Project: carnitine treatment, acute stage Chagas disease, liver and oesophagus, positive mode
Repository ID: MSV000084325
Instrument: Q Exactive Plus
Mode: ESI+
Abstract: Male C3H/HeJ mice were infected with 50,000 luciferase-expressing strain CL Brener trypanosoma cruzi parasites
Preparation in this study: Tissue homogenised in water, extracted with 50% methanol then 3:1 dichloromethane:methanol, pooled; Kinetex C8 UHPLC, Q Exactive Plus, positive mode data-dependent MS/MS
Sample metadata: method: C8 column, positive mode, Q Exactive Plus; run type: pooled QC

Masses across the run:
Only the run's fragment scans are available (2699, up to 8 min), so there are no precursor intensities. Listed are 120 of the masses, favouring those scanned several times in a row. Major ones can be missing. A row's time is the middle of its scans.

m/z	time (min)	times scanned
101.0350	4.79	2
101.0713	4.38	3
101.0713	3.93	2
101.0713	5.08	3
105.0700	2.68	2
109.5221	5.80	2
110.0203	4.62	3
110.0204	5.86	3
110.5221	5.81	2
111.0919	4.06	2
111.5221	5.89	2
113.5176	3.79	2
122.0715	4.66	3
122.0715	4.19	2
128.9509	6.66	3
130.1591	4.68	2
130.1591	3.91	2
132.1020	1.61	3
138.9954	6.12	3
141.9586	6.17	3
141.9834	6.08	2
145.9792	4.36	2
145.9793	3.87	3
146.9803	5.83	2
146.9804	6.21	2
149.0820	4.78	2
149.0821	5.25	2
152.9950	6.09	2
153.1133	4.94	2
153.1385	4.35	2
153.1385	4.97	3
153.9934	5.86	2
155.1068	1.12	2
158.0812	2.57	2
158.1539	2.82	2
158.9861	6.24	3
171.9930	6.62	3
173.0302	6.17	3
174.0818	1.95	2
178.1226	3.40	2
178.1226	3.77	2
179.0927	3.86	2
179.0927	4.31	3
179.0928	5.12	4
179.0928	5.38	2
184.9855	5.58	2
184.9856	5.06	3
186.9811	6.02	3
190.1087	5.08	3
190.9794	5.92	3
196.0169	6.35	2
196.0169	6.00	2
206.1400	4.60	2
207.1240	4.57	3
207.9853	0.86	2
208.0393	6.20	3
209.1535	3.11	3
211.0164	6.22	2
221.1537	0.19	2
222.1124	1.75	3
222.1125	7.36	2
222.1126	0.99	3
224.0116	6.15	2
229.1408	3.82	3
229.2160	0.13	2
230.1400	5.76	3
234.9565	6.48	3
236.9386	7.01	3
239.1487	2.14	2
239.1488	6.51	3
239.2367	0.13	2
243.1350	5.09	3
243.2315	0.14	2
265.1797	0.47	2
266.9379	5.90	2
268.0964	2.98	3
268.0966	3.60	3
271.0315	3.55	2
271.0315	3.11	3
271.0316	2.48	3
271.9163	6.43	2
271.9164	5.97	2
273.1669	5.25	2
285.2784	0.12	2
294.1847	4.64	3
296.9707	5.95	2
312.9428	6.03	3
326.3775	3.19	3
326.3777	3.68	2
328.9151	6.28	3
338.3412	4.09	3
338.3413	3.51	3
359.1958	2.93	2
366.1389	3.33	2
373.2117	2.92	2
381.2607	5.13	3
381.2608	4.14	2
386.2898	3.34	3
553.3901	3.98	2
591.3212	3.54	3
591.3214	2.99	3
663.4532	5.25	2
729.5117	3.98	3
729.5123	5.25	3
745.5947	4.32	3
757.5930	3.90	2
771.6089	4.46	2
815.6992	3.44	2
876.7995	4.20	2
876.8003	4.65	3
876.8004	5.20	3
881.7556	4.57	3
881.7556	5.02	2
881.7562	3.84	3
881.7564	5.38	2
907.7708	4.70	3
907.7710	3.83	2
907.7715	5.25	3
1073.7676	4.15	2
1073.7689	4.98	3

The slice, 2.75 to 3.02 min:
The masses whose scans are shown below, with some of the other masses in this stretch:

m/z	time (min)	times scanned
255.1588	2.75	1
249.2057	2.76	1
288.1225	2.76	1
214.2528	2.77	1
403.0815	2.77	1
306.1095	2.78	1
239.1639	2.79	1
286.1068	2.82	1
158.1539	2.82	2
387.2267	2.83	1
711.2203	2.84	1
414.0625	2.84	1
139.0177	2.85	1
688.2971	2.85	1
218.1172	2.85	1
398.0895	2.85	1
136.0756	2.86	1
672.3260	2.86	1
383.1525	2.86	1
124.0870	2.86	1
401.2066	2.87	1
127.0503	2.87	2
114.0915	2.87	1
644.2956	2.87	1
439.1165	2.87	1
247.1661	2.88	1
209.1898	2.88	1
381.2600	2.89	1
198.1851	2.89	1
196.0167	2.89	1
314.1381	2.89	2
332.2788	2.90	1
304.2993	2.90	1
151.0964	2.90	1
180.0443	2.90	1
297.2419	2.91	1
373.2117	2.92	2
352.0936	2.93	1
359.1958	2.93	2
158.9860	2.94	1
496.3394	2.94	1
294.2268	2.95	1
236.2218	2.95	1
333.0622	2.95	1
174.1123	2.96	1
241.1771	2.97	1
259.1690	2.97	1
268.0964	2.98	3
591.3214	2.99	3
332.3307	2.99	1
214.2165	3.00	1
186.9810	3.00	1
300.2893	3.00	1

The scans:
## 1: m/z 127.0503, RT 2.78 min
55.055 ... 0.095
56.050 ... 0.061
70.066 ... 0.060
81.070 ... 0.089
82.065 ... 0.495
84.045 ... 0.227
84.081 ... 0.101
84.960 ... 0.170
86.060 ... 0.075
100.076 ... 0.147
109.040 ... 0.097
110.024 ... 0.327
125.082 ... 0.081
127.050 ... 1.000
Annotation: C5H7N2O2+; most likely C5H6N2O2 as [M+H]+. No structure assigned.

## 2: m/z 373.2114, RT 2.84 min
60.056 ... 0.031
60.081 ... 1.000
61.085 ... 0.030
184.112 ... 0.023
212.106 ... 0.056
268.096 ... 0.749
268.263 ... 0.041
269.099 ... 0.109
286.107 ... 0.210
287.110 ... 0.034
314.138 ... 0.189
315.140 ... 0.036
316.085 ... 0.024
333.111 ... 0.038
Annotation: Losses from the precursor: C3H9N to 314.138. Small ions: 60.081 C3H10N+. Ranked ion formulas (unconfirmed): C21H29N2O4+, score 0.26.

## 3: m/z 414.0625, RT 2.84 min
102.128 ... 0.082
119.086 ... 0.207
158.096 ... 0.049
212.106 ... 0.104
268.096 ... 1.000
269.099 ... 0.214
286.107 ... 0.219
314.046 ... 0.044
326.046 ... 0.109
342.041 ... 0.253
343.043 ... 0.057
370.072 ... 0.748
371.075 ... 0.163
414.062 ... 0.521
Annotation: Losses from the precursor: CO2 to 370.072. Small ions: 119.086 C9H11+, 102.128 C6H16N+.

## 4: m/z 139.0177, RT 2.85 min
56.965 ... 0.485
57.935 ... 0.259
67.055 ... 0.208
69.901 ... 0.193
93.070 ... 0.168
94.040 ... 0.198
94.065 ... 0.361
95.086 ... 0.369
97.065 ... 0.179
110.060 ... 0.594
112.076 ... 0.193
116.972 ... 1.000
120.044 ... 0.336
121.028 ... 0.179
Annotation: No confident match or formula.

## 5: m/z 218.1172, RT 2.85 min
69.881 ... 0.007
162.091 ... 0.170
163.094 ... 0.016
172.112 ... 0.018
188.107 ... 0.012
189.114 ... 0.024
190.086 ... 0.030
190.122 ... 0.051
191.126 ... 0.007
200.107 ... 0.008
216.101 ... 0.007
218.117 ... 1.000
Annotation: C13H16NO2+; most likely C13H15NO2 as [M+H]+. No structure assigned.
Possible structures for C13H15NO2 [M+H]+ (probability): O=Cc1cc2c3c(c1O)CCCN3CCC2 0.36; O=CC1CCN2CCCc3c(O)ccc1c32 0.04; something else 0.60
Peaks: 162.091: C10H12NO+; 172.112: C12H14N+; 188.107: C12H14NO+; 189.114: C12H15NO+•; 190.086: C11H12NO2+; 190.122: C12H16NO+; 200.107: C13H14NO+; 218.117: C13H16NO2+ precursor

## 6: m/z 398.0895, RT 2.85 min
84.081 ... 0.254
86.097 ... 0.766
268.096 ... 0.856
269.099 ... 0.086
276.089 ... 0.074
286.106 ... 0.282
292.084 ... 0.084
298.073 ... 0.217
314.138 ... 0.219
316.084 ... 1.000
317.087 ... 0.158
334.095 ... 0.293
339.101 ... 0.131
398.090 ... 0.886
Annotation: Small ions: 86.097 C5H12N+, 84.081 C5H10N+.

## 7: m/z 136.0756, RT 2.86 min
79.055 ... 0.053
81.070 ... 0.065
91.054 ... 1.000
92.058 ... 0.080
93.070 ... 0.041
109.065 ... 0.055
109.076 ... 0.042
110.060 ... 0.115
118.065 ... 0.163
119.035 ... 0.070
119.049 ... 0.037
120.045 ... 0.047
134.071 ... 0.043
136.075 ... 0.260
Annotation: The ion is C8H10NO+.
Peaks: 79.055: C6H7+; 81.070: C6H9+; 91.054: C7H7+; 93.070: C7H9+; 109.065: C7H9O+; 110.060: C6H8NO+; 118.065: C8H8N+; 120.045: C7H6NO+; 136.075: C8H10NO+ precursor

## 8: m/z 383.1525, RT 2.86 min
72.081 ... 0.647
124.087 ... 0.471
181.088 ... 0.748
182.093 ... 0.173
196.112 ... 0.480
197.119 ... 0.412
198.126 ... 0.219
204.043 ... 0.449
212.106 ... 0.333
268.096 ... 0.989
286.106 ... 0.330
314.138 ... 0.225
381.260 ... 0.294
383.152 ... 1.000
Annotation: Small ions: 124.087 C6H10N3+, 72.081 C4H10N+.

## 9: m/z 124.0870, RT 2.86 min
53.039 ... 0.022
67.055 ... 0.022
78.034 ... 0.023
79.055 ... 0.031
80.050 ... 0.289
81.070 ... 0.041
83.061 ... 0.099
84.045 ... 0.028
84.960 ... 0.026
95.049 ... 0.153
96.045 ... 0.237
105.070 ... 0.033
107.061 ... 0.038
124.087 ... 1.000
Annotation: The ion is C6H10N3+.

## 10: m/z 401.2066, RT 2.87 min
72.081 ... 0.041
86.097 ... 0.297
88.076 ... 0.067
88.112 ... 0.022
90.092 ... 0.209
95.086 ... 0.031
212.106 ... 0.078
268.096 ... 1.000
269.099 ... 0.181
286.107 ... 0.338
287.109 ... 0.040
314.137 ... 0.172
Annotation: Ranked ion formulas (unconfirmed): C22H29N2O5+, score 0.69. The first would be C22H28N2O5 as [M+H]+. Assuming C22H29N2O5+: peaks explained: 314.137 C18H20NO4+, 286.107 C16H16NO4+, 268.096 C16H14NO3+, 212.106 C14H14NO+, 90.092 C4H12NO+, 88.076 C4H10NO+, 86.097 C5H12N+, 72.081 C4H10N+.

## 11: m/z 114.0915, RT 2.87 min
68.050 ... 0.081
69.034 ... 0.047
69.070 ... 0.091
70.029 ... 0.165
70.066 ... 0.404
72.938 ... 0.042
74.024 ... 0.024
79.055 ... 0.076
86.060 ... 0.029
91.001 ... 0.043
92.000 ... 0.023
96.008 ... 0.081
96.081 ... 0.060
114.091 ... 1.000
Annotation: The ion is C6H12NO+.
Peaks: 68.050: C4H6N+; 69.034: C4H5O+; 69.070: C5H9+; 70.029: C3H4NO+; 70.066: C4H8N+; 79.055: C6H7+; 86.060: C4H8NO+; 96.081: C6H10N+; 114.091: C6H12NO+ precursor

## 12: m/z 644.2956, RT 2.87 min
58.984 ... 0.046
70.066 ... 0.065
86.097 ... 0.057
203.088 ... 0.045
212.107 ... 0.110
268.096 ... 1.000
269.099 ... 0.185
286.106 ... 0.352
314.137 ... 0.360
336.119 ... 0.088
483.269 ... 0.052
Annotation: Likely Coumarin 314, CCOC(=O)c1cc2cc3c4c(c2oc1=O)CCCN4CCC3 (C18H19NO4, [2M+NH4]+). This ion alone may not settle the call.
Peaks: 70.066: C4H8N+; 86.097: C5H12N+; 212.107: C14H14NO+; 268.096: C16H14NO3+; 286.106: C13H18O7+•; 314.137: C18H20NO4+; 336.119: C15H18N3O6+

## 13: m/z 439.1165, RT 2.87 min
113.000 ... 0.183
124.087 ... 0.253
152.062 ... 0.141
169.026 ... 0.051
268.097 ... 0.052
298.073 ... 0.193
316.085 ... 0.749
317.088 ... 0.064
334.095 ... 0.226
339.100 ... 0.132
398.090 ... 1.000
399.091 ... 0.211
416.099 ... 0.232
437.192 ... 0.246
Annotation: Small ions: 124.087 C6H10N3+. Ranked ion formulas (unconfirmed): C22H20ClN4O4+, score 0.09.

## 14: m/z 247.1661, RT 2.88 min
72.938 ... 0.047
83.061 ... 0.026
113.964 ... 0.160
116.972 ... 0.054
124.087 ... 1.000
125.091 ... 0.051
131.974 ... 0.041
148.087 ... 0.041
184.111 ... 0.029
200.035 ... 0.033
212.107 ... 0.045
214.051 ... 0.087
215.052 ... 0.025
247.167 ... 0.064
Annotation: Ion formula probably C12H19N6+. This scan alone may not settle the call.
Peaks: 124.087: C6H10N3+; 148.087: C8H10N3+; 247.167: C12H19N6+ precursor

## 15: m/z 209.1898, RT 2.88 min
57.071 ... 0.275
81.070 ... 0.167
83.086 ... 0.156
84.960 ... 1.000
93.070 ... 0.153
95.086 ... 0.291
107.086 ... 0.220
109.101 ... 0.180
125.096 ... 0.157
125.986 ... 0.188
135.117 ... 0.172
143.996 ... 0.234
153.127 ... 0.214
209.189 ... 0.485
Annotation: The ion is C14H25O+.
Peaks: 57.071: C4H9+; 81.070: C6H9+; 83.086: C6H11+; 93.070: C7H9+; 95.086: C7H11+; 107.086: C8H11+; 109.101: C8H13+; 125.096: C8H13O+; 135.117: C10H15+; 153.127: C10H17O+; 209.189: C14H25O+ precursor

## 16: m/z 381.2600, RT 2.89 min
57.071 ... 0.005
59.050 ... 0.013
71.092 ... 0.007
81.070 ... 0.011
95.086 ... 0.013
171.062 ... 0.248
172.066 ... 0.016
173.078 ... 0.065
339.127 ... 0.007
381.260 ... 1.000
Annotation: Ion formula probably C20H38NaO5+.
Peaks: 59.050: C3H7O+; 81.070: C6H9+; 95.086: C7H11+; 171.062: C6H12NaO4+; 173.078: C6H14NaO4+; 381.260: C20H38NaO5+ precursor

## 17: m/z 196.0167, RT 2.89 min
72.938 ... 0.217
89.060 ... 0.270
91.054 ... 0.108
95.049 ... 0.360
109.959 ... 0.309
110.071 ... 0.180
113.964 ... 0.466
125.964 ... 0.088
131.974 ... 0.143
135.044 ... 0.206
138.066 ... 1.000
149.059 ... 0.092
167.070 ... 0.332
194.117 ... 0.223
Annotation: Small ions: 95.049 C6H7O+, 91.054 C7H7+.

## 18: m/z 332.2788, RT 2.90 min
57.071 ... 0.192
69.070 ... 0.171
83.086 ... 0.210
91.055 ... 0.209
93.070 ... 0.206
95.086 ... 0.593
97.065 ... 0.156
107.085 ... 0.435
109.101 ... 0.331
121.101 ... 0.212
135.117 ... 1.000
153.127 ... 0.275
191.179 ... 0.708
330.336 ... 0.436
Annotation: C18H38NO4+; most likely C18H34O4 as [M+NH4]+. No structure assigned.
Possible structures for C18H34O4 [M+NH4]+ (probability): CC(C)CC(C)(C#CC(C)(CC(C)C)OCCO)OCCO 0.29; something else 0.71
Peaks: 57.071: C4H9+; 69.070: C5H9+; 83.086: C6H11+; 91.055: C7H7+; 93.070: C7H9+; 95.086: C7H11+; 97.065: C6H9O+; 107.085: C8H11+; 109.101: C8H13+; 121.101: C9H13+; 135.117: C10H15+; 153.127: C10H17O+

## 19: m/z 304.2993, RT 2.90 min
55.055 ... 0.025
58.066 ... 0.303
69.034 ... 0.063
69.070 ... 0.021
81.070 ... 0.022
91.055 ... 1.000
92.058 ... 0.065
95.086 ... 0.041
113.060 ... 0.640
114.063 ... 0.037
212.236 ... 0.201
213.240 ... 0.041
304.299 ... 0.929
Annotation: Benzododecinium, CCCCCCCCCCCC[N+](C)(C)Cc1ccccc1 or a close isomer (C21H38N, [M]+).
Peaks: 58.066: C3H8N+; 91.055: C7H7+; 95.086: C7H11+; 212.236: C14H30N+; 304.299: C21H38N+ precursor

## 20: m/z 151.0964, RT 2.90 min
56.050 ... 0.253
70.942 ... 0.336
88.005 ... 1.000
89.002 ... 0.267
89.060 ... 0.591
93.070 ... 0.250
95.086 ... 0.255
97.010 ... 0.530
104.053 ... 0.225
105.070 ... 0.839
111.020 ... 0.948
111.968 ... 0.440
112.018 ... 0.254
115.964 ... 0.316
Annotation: Ion formula probably C6H15O4+. Much of the strong signal is not assigned to this ion.

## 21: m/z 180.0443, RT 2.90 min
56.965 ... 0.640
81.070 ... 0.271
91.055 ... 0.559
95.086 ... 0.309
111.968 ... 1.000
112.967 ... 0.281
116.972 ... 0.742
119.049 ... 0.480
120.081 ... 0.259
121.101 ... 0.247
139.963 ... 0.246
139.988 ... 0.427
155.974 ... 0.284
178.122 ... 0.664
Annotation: No annotation.

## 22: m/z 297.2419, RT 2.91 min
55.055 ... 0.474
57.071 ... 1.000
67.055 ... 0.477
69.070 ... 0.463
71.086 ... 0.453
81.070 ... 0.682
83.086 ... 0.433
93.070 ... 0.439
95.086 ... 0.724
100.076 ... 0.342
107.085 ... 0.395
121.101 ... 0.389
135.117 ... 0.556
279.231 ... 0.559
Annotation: The ion is C18H33O3+.
Peaks: 55.055: C4H7+; 57.071: C4H9+; 67.055: C5H7+; 69.070: C5H9+; 71.086: C5H11+; 81.070: C6H9+; 83.086: C6H11+; 93.070: C7H9+; 95.086: C7H11+; 107.085: C8H11+; 121.101: C9H13+; 135.117: C10H15+; 279.231: C18H31O2+

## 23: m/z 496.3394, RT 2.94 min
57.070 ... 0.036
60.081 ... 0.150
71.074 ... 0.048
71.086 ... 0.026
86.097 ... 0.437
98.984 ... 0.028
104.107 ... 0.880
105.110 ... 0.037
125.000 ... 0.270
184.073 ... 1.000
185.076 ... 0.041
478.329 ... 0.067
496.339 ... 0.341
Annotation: LPC 16:0, C24H50NO7P, [M+H]+; lysophosphatidylcholine by its class-specific fragments. Branching and the place of the chain on the backbone are not determined.
Peaks: 60.081: C3H10N+; 86.097: C5H12N+; 104.107: C5H14NO+; 125.000: C2H6O4P+; 184.073: C5H15NO4P+; 478.329: C24H49NO6P+; 496.339: C24H51NO7P+ precursor

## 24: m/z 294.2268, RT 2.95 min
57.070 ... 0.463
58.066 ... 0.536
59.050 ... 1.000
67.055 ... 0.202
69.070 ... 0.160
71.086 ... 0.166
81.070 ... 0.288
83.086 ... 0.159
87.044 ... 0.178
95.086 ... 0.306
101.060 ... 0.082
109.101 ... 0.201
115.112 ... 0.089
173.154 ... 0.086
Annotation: The ion is C14H32NO5+.
Peaks: 57.070: C4H9+; 59.050: C3H7O+; 67.055: C5H7+; 69.070: C5H9+; 71.086: C5H11+; 81.070: C6H9+; 83.086: C6H11+; 87.044: C4H7O2+; 95.086: C7H11+; 101.060: C5H9O2+; 109.101: C8H13+; 115.112: C7H15O+; 173.154: C10H21O2+

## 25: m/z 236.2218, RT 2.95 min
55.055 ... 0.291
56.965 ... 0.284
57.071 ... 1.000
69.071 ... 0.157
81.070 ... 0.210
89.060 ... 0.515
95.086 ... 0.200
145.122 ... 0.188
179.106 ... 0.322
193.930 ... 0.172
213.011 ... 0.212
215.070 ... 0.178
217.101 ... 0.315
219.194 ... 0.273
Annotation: C12H30NO3+; most likely C12H26O3 as [M+NH4]+. No structure assigned.
Possible structures for C12H26O3 [M+NH4]+ (probability): 1-[2-(2-butoxyethoxy)ethoxy]butane, CCCCOCCOCCOCCCC 0.39; something else 0.61
Peaks: 55.055: C4H7+; 57.071: C4H9+; 69.071: C5H9+; 81.070: C6H9+; 95.086: C7H11+

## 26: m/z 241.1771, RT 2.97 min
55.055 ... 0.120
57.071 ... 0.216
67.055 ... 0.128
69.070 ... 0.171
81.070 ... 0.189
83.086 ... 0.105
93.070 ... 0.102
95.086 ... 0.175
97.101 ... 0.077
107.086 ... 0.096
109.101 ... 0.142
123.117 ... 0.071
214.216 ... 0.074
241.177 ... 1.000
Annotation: Elutes with scan 25, and the two masses fit one molecule, C12H26O3, as [M+NH4]+ there and [M+Na]+ here. So this ion is probably C12H26NaO3+.
Peaks: 55.055: C4H7+; 57.071: C4H9+; 67.055: C5H7+; 69.070: C5H9+; 81.070: C6H9+; 83.086: C6H11+; 93.070: C7H9+; 95.086: C7H11+; 97.101: C7H13+; 107.086: C8H11+; 109.101: C8H13+; 123.117: C9H15+; 241.177: C12H26NaO3+ precursor

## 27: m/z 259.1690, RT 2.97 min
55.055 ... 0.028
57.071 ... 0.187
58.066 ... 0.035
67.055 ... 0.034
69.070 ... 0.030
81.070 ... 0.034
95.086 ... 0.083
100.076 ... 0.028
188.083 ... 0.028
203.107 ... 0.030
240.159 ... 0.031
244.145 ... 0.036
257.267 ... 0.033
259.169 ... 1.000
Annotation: The ion is C17H23O2+.
Peaks: 55.055: C4H7+; 57.071: C4H9+; 67.055: C5H7+; 69.070: C5H9+; 81.070: C6H9+; 95.086: C7H11+; 188.083: C12H12O2+•; 203.107: C13H15O2+; 244.145: C16H20O2+•; 259.169: C17H23O2+ precursor

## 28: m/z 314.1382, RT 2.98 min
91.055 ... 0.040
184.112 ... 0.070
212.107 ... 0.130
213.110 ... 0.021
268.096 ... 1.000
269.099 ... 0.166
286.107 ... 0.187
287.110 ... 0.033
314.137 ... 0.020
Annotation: The ion is C18H20NO4+.
Peaks: 91.055: C7H7+; 184.112: C13H14N+; 212.107: C14H14NO+; 268.096: C16H14NO3+; 286.107: C16H16NO4+; 314.137: C18H20NO4+ precursor

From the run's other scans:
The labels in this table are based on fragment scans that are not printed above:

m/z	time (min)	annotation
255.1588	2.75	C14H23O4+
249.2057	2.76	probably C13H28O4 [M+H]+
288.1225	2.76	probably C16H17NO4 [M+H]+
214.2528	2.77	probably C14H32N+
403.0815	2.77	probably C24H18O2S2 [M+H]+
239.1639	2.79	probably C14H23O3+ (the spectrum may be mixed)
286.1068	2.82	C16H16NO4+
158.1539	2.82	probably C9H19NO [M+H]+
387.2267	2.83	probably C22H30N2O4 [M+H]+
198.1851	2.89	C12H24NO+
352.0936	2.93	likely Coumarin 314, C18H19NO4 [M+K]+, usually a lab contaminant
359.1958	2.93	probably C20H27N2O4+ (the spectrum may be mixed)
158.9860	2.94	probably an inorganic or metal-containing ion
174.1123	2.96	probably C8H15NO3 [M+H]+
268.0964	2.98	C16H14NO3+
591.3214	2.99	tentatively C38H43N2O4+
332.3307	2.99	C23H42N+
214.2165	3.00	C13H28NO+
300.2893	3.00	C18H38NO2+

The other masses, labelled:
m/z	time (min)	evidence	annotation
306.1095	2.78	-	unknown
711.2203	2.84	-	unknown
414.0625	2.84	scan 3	unknown
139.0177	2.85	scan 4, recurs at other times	unknown (perhaps background, or a peak's tail)
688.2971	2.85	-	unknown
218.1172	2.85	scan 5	probably C13H15NO2 [M+H]+
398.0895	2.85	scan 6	unknown
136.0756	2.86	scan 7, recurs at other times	C8H10NO+ (perhaps background, or a peak's tail)
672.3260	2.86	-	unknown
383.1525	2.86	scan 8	unknown
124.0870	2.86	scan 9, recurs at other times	probably C6H10N3+ (perhaps background, or a peak's tail)
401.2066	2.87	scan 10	unknown
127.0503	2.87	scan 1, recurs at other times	probably C5H6N2O2 [M+H]+ (perhaps background, or a peak's tail)
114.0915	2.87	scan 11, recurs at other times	C6H12NO+ (perhaps background, or a peak's tail)
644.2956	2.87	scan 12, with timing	probably [2M+NH4]+ of the molecule that gives 352.0936 (likely Coumarin 314), usually a lab contaminant
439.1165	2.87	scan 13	unknown
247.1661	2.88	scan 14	tentatively C12H19N6+
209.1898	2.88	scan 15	C14H25O+
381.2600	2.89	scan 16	tentatively C20H38NaO5+
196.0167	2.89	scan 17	unknown
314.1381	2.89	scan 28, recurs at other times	C18H20NO4+ (perhaps background, or a peak's tail)
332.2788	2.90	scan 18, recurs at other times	probably C18H34O4 [M+NH4]+ (perhaps background, or a peak's tail)
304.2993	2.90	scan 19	Benzododecinium or an isomer, C21H38N [M]+, usually a lab contaminant
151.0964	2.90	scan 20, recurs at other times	tentatively C6H15O4+ (the spectrum may be mixed) (perhaps background, or a peak's tail)
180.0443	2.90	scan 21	unknown
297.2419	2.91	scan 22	C18H33O3+
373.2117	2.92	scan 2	unknown
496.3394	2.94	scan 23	LPC 16:0, C24H50NO7P [M+H]+
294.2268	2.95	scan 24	C14H32NO5+
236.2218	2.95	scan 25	probably C12H26O3 [M+NH4]+
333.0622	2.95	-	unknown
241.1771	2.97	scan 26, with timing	probably [M+Na]+ of the molecule that gives 236.2218 (C12H26O3)
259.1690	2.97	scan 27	C17H23O2+
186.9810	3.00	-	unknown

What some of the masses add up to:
- At 2.93 min, 2 masses probably come from one molecule, likely Coumarin 314 (C18H19NO4), usually a lab contaminant: 352.0936 [M+K]+ and 644.2956 [2M+NH4]+.
- At 2.95 min, 2 masses probably come from one molecule, C12H26O3: 236.2218 [M+NH4]+ and 241.1771 [M+Na]+.